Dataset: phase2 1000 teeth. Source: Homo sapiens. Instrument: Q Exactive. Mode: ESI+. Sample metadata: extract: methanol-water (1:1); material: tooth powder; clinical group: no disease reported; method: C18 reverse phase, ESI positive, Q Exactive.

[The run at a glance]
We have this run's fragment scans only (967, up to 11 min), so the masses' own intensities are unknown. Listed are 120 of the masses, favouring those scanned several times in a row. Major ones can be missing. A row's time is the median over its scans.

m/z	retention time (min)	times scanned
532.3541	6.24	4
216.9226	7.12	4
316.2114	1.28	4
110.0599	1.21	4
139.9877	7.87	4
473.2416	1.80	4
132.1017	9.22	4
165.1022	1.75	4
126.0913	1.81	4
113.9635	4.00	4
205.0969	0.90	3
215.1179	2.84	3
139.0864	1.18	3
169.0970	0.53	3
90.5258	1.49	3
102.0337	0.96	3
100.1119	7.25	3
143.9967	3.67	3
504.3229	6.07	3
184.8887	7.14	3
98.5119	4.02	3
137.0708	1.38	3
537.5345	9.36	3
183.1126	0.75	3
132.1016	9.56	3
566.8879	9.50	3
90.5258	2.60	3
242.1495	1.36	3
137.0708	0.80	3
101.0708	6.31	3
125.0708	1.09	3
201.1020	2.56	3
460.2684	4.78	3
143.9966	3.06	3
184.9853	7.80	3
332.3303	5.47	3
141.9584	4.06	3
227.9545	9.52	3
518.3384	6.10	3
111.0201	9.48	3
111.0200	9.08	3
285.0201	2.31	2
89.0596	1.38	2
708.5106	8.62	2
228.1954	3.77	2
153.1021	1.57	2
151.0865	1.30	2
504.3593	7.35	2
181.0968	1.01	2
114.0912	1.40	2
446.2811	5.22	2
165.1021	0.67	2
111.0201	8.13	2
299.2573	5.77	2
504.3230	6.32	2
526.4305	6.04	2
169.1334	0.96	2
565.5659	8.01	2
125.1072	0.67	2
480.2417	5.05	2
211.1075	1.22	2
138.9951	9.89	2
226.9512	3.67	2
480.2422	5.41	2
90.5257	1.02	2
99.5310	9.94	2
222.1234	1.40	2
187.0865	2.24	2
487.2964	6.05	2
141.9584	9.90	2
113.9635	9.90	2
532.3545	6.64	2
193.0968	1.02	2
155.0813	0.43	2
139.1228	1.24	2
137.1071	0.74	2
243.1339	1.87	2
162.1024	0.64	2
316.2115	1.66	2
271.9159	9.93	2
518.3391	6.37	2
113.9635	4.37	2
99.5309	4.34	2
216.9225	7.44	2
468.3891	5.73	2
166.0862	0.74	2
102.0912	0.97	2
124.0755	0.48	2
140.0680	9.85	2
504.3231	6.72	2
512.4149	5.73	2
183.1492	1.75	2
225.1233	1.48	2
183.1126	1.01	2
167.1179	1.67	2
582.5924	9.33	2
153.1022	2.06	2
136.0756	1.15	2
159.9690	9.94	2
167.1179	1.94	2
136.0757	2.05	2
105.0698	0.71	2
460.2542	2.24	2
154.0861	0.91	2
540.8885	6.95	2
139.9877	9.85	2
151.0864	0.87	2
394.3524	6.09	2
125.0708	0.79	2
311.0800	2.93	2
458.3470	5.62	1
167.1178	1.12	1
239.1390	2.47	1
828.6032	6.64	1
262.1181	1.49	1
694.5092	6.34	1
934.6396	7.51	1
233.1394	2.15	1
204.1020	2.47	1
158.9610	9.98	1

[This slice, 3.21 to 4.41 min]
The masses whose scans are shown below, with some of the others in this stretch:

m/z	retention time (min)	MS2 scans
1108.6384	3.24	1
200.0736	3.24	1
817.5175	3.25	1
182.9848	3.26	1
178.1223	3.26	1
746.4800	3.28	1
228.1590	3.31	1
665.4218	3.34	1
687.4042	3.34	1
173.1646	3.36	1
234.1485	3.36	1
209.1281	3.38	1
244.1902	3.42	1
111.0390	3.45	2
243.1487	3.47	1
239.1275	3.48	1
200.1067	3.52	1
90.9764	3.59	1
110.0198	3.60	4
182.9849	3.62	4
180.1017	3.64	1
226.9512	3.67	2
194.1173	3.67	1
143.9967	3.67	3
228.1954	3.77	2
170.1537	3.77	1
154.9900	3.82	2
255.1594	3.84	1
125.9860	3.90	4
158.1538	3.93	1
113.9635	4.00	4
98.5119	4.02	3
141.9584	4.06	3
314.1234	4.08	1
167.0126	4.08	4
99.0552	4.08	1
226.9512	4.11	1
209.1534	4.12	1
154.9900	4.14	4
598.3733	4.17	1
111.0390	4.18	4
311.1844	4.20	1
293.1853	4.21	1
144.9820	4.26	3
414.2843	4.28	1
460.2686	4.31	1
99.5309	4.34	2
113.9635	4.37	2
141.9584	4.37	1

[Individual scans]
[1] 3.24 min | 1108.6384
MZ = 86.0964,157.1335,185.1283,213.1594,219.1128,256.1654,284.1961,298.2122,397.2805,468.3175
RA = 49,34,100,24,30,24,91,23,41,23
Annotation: By mass alone: 157.1335 C8H17N2O+, 86.0964 C5H12N+. No formula scored well. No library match.

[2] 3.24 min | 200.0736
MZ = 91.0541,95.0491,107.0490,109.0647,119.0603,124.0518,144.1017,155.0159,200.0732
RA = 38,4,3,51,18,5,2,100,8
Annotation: The ion is C9H14NO2S+. Class: Benzene and substituted derivatives.
Assigned peaks: 200.0732 C9H14NO2S+ (precursor); 155.0159 C7H7O2S+; 109.0647 C7H9O+; 91.0541 C7H7+

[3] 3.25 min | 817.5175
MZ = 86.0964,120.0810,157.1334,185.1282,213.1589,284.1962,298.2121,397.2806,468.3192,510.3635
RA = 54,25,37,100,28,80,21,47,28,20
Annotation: Likely formula C41H68N8O9 ([M+H]+, ion C41H69N8O9+). Class: Polypeptides.
Assigned peaks: 298.2121 C15H28N3O3+; 284.1962 C14H26N3O3+; 213.1589 C11H21N2O2+; 185.1282 C9H17N2O2+; 157.1334 C8H17N2O+; 120.0810 C8H10N+; 86.0964 C5H12N+

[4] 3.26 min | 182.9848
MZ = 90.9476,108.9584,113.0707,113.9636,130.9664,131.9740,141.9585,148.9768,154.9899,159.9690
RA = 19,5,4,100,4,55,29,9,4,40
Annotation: Likely inorganic or metal-containing ion.

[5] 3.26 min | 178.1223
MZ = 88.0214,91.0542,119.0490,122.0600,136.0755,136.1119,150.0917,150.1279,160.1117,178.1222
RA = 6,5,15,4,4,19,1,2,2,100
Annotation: The ion is C11H16NO+.
Assigned peaks: 178.1222 C11H16NO+ (precursor); 160.1117 C11H14N+; 150.1279 C10H16N+; 150.0917 C9H12NO+; 136.1119 C9H14N+; 136.0755 C8H10NO+; 122.0600 C7H8NO+; 119.0490 C8H7O+; 91.0542 C7H7+

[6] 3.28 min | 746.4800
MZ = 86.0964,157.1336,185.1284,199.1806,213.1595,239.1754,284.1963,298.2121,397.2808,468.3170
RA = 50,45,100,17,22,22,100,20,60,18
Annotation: Likely formula C38H63N7O8 ([M+H]+, ion C38H64N7O8+).
Assigned peaks: 468.3170 C23H42N5O5+; 298.2121 C15H28N3O3+; 284.1963 C14H26N3O3+; 239.1754 C13H23N2O2+; 213.1595 C11H21N2O2+; 199.1806 C11H23N2O+; 185.1284 C9H17N2O2+; 157.1336 C8H17N2O+; 86.0964 C5H12N+

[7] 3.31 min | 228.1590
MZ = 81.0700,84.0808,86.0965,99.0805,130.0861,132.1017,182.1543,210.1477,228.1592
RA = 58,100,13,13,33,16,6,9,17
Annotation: Likely formula C12H21NO3 ([M+H]+, ion C12H22NO3+). Class: Carboxylic acids and derivatives.
Possible structures for C12H21NO3 [M+H]+ (probability): 1-(4-methylpentanoylamino)cyclopentane-1-carboxylic acid, CC(C)CCC(=O)NC1(C(=O)O)CCCC1 (0.10); other (0.90)
Assigned peaks: 228.1592 C12H22NO3+ (precursor); 210.1477 C12H20NO2+; 182.1543 C11H20NO+; 132.1017 C6H14NO2+; 130.0861 C6H12NO2+; 99.0805 C6H11O+; 86.0965 C5H12N+; 84.0808 C5H10N+; 81.0700 C6H9+

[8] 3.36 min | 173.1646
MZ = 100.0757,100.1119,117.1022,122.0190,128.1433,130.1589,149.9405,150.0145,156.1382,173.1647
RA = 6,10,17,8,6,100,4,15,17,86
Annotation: Tentatively 1,1-dibutylurea, CCCCN(CCCC)C(N)=O (C9H20N2O, [M+H]+). Class: Organic carbonic acids and derivatives.
Possible structures for C9H20N2O [M+H]+ (probability): 1,1-dibutylurea, CCCCN(CCCC)C(N)=O (0.53); other (0.47)
Assigned peaks: 173.1647 C9H21N2O+ (precursor); 156.1382 C9H18NO+; 130.1589 C8H20N+; 128.1433 C8H18N+; 117.1022 C5H13N2O+; 100.1119 C6H14N+; 100.0757 C5H10NO+

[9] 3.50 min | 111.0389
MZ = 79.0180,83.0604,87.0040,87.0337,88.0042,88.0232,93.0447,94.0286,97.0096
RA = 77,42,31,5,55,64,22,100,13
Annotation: No formula scored well. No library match.

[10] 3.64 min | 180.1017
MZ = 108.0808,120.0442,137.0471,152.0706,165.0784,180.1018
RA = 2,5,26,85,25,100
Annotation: Tentatively ethyl 4-(methylamino)benzoate, CCOC(=O)c1ccc(NC)cc1 (C10H13NO2, [M+H]+). Class: Benzene and substituted derivatives.
Possible structures for C10H13NO2 [M+H]+ (probability): ethyl 4-(methylamino)benzoate, CCOC(=O)c1ccc(NC)cc1 (0.54); other (0.46)
Assigned peaks: 180.1018 C10H14NO2+ (precursor); 165.0784 C9H11NO2+•; 152.0706 C8H10NO2+; 137.0471 C7H7NO2+•; 120.0442 C7H6NO+

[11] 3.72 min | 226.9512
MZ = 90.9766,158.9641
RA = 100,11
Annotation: Likely salt cluster ion.

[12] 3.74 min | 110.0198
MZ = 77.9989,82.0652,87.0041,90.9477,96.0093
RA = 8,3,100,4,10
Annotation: Likely inorganic or metal-containing ion. A better scan would help confirm this.

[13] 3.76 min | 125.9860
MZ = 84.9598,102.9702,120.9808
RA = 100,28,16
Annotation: Probably not a sample metabolite as such: calcium adduct ion, CaC3H4NO2+.

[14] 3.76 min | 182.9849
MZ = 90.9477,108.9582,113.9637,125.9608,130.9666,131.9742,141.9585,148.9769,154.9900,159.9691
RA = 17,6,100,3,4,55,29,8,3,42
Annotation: Likely inorganic or metal-containing ion.

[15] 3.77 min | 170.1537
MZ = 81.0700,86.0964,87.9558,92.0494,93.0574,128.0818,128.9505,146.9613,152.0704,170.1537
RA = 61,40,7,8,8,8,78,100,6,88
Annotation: The ion is C10H20NO+.

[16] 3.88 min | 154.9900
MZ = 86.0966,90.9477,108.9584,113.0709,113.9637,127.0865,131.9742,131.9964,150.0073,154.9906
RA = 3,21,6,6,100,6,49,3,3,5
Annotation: Likely inorganic or metal-containing ion.

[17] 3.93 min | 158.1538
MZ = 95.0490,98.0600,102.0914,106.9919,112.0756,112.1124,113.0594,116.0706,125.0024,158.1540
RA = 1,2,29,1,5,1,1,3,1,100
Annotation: Likely formula C9H19NO ([M+H]+, ion C9H20NO+). A better scan would help confirm this.
Assigned peaks: 158.1540 C9H20NO+ (precursor); 102.0914 C5H12NO+

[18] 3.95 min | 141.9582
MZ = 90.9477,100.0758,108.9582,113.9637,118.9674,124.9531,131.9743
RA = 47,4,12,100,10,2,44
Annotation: Likely inorganic or metal-containing ion.

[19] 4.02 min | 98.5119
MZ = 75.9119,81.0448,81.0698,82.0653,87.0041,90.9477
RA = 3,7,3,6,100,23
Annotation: No formula scored well. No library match.

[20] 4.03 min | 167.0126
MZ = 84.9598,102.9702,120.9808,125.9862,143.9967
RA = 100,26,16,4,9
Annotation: Likely inorganic or metal-containing ion.

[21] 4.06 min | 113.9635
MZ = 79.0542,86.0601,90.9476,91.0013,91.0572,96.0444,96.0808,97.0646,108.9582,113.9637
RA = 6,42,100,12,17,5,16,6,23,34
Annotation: No formula scored well. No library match.

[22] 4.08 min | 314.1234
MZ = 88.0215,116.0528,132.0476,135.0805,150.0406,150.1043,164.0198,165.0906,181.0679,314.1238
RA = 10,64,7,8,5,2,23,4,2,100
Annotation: Candidate ion formulas, none certain: C15H24NO2S2+, score 0.79. Top candidate: [M+H]+ of C15H23NO2S2. Under C15H24NO2S2+: fragments: 165.0906 C10H13O2+, 164.0198 C5H10NOS2+, 150.0406 C5H12NS2+, 135.0805 C9H11O+, 132.0476 C5H10NOS+, 116.0528 C5H10NS+, 88.0215 C3H6NS+. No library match.

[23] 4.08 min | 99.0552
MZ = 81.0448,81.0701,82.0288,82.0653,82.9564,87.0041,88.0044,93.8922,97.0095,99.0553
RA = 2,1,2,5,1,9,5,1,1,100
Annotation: Likely formula C4H6N2O ([M+H]+, ion C4H7N2O+).

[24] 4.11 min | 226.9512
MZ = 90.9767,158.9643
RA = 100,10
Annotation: Likely salt cluster ion.

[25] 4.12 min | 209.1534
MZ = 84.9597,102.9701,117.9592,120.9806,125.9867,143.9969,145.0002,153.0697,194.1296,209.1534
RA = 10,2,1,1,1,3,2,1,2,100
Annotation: The ion is C13H21O2+. A better scan would help confirm this.

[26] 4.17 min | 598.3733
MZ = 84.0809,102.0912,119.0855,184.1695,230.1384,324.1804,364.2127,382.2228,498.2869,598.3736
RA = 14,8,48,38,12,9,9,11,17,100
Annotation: Candidate ion formulas, none certain: C35H52NO7+, score 0.72. Under C35H52NO7+: assigned product ions: 498.2869 C29H40NO6+, 382.2228 C20H32NO6+, 364.2127 C20H30NO5+, 324.1804 C17H26NO5+, 230.1384 C11H20NO4+, 184.1695 C11H22NO+, 119.0855 C9H11+, 102.0912 C5H12NO+, 84.0809 C5H10N+. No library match.

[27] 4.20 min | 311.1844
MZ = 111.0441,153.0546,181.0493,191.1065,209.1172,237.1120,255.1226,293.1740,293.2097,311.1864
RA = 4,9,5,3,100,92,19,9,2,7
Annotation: Likely formula C17H26O5 ([M+H]+, ion C17H27O5+).
Assigned peaks: 311.1864 C17H27O5+ (precursor); 293.1740 C17H25O4+; 255.1226 C13H19O5+; 237.1120 C13H17O4+; 209.1172 C12H17O3+; 181.0493 C9H9O4+; 153.0546 C8H9O3+; 111.0441 C6H7O2+

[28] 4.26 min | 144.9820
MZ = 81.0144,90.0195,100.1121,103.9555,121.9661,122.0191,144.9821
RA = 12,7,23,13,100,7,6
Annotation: Likely inorganic or metal-containing ion. A better scan would help confirm this.

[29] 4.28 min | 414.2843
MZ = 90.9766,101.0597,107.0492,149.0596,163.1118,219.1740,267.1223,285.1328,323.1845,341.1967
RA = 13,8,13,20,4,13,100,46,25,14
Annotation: The ion is C22H40NO6+. Much of the strong signal is not assigned to this ion.

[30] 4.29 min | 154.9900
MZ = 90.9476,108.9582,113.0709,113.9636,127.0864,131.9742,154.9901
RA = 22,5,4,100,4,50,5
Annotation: Likely inorganic or metal-containing ion.

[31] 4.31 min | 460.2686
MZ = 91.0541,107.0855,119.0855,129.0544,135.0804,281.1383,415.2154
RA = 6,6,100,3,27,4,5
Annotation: Tentatively N=C(N)c1ccc(OCCCC2CCN(CCCOc3ccc(C(=N)N)cc3)CC2)cc1 (C25H35N5O2, [M+Na]+). A better scan would help confirm this.
Possible structures for C25H35N5O2 [M+Na]+ (probability): N=C(N)c1ccc(OCCCC2CCN(CCCOc3ccc(C(=N)N)cc3)CC2)cc1 (0.60); other (0.40)
Assigned peaks: 135.0804 C9H11O+; 119.0855 C9H11+; 107.0855 C8H11+; 91.0541 C7H7+

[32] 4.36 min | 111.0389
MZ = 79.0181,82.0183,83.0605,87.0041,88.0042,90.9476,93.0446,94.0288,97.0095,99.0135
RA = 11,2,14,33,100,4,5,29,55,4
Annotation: No formula scored well. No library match.

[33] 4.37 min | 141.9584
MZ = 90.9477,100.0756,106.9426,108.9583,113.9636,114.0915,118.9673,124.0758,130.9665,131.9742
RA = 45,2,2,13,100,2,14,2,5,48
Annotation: Likely inorganic or metal-containing ion.

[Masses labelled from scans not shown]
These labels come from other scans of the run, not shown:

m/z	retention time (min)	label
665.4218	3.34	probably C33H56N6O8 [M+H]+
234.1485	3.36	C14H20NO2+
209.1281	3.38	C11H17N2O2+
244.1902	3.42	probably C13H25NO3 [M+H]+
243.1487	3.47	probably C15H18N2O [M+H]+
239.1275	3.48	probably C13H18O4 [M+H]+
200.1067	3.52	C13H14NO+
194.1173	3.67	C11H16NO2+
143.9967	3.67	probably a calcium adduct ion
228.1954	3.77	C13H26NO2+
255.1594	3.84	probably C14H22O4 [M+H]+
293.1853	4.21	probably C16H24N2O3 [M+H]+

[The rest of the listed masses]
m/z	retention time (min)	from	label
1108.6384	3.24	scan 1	not assigned
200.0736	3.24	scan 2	C9H14NO2S+
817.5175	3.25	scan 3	probably C41H68N8O9 [M+H]+
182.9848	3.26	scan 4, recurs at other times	probably an inorganic or metal-containing ion (perhaps background, or a peak's tail)
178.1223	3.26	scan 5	C11H16NO+
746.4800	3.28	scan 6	probably C38H63N7O8 [M+H]+
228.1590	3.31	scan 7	probably C12H21NO3 [M+H]+
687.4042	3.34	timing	probably [M+Na]+ of the molecule that gives 665.4218 (C33H56N6O8)
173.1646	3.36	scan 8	tentatively 1,1-dibutylurea, C9H20N2O [M+H]+
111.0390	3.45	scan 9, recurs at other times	not assigned (perhaps background, or a peak's tail)
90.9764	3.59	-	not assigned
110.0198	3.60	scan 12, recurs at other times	probably an inorganic or metal-containing ion (perhaps background, or a peak's tail)
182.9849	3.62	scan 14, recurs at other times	probably an inorganic or metal-containing ion (perhaps background, or a peak's tail)
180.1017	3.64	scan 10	tentatively ethyl 4-(methylamino)benzoate, C10H13NO2 [M+H]+
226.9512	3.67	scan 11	probably a salt cluster ion
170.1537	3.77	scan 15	probably C10H20NO+
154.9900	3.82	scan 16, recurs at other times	probably an inorganic or metal-containing ion (perhaps background, or a peak's tail)
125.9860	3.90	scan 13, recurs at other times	probably a calcium adduct ion (perhaps background, or a peak's tail)
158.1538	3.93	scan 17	probably C9H19NO [M+H]+
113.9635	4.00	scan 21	not assigned
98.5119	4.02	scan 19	not assigned
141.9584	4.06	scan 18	probably an inorganic or metal-containing ion
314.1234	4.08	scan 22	not assigned
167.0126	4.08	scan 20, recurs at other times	probably an inorganic or metal-containing ion (perhaps background, or a peak's tail)
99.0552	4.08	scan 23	probably C4H6N2O [M+H]+
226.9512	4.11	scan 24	probably a salt cluster ion
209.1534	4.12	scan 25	probably C13H21O2+
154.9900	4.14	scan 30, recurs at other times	probably an inorganic or metal-containing ion (perhaps background, or a peak's tail)
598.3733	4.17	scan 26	not assigned
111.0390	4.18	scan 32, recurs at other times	not assigned (perhaps background, or a peak's tail)
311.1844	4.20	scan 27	probably C17H26O5 [M+H]+
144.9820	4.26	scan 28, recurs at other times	probably an inorganic or metal-containing ion (perhaps background, or a peak's tail)
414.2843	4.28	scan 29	probably C22H40NO6+ (the spectrum may be mixed)
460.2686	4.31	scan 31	tentatively N=C(N)c1ccc(OCCCC2CCN(CCCOc3ccc(C(=N)N)cc3)CC2)cc1, C25H35N5O2 [M+Na]+
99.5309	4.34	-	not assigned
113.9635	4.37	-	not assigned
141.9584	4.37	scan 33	probably an inorganic or metal-containing ion

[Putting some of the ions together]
- At 3.34 min, 2 masses probably come from one molecule, C33H56N6O8: 665.4218 [M+H]+ and 687.4042 [M+Na]+.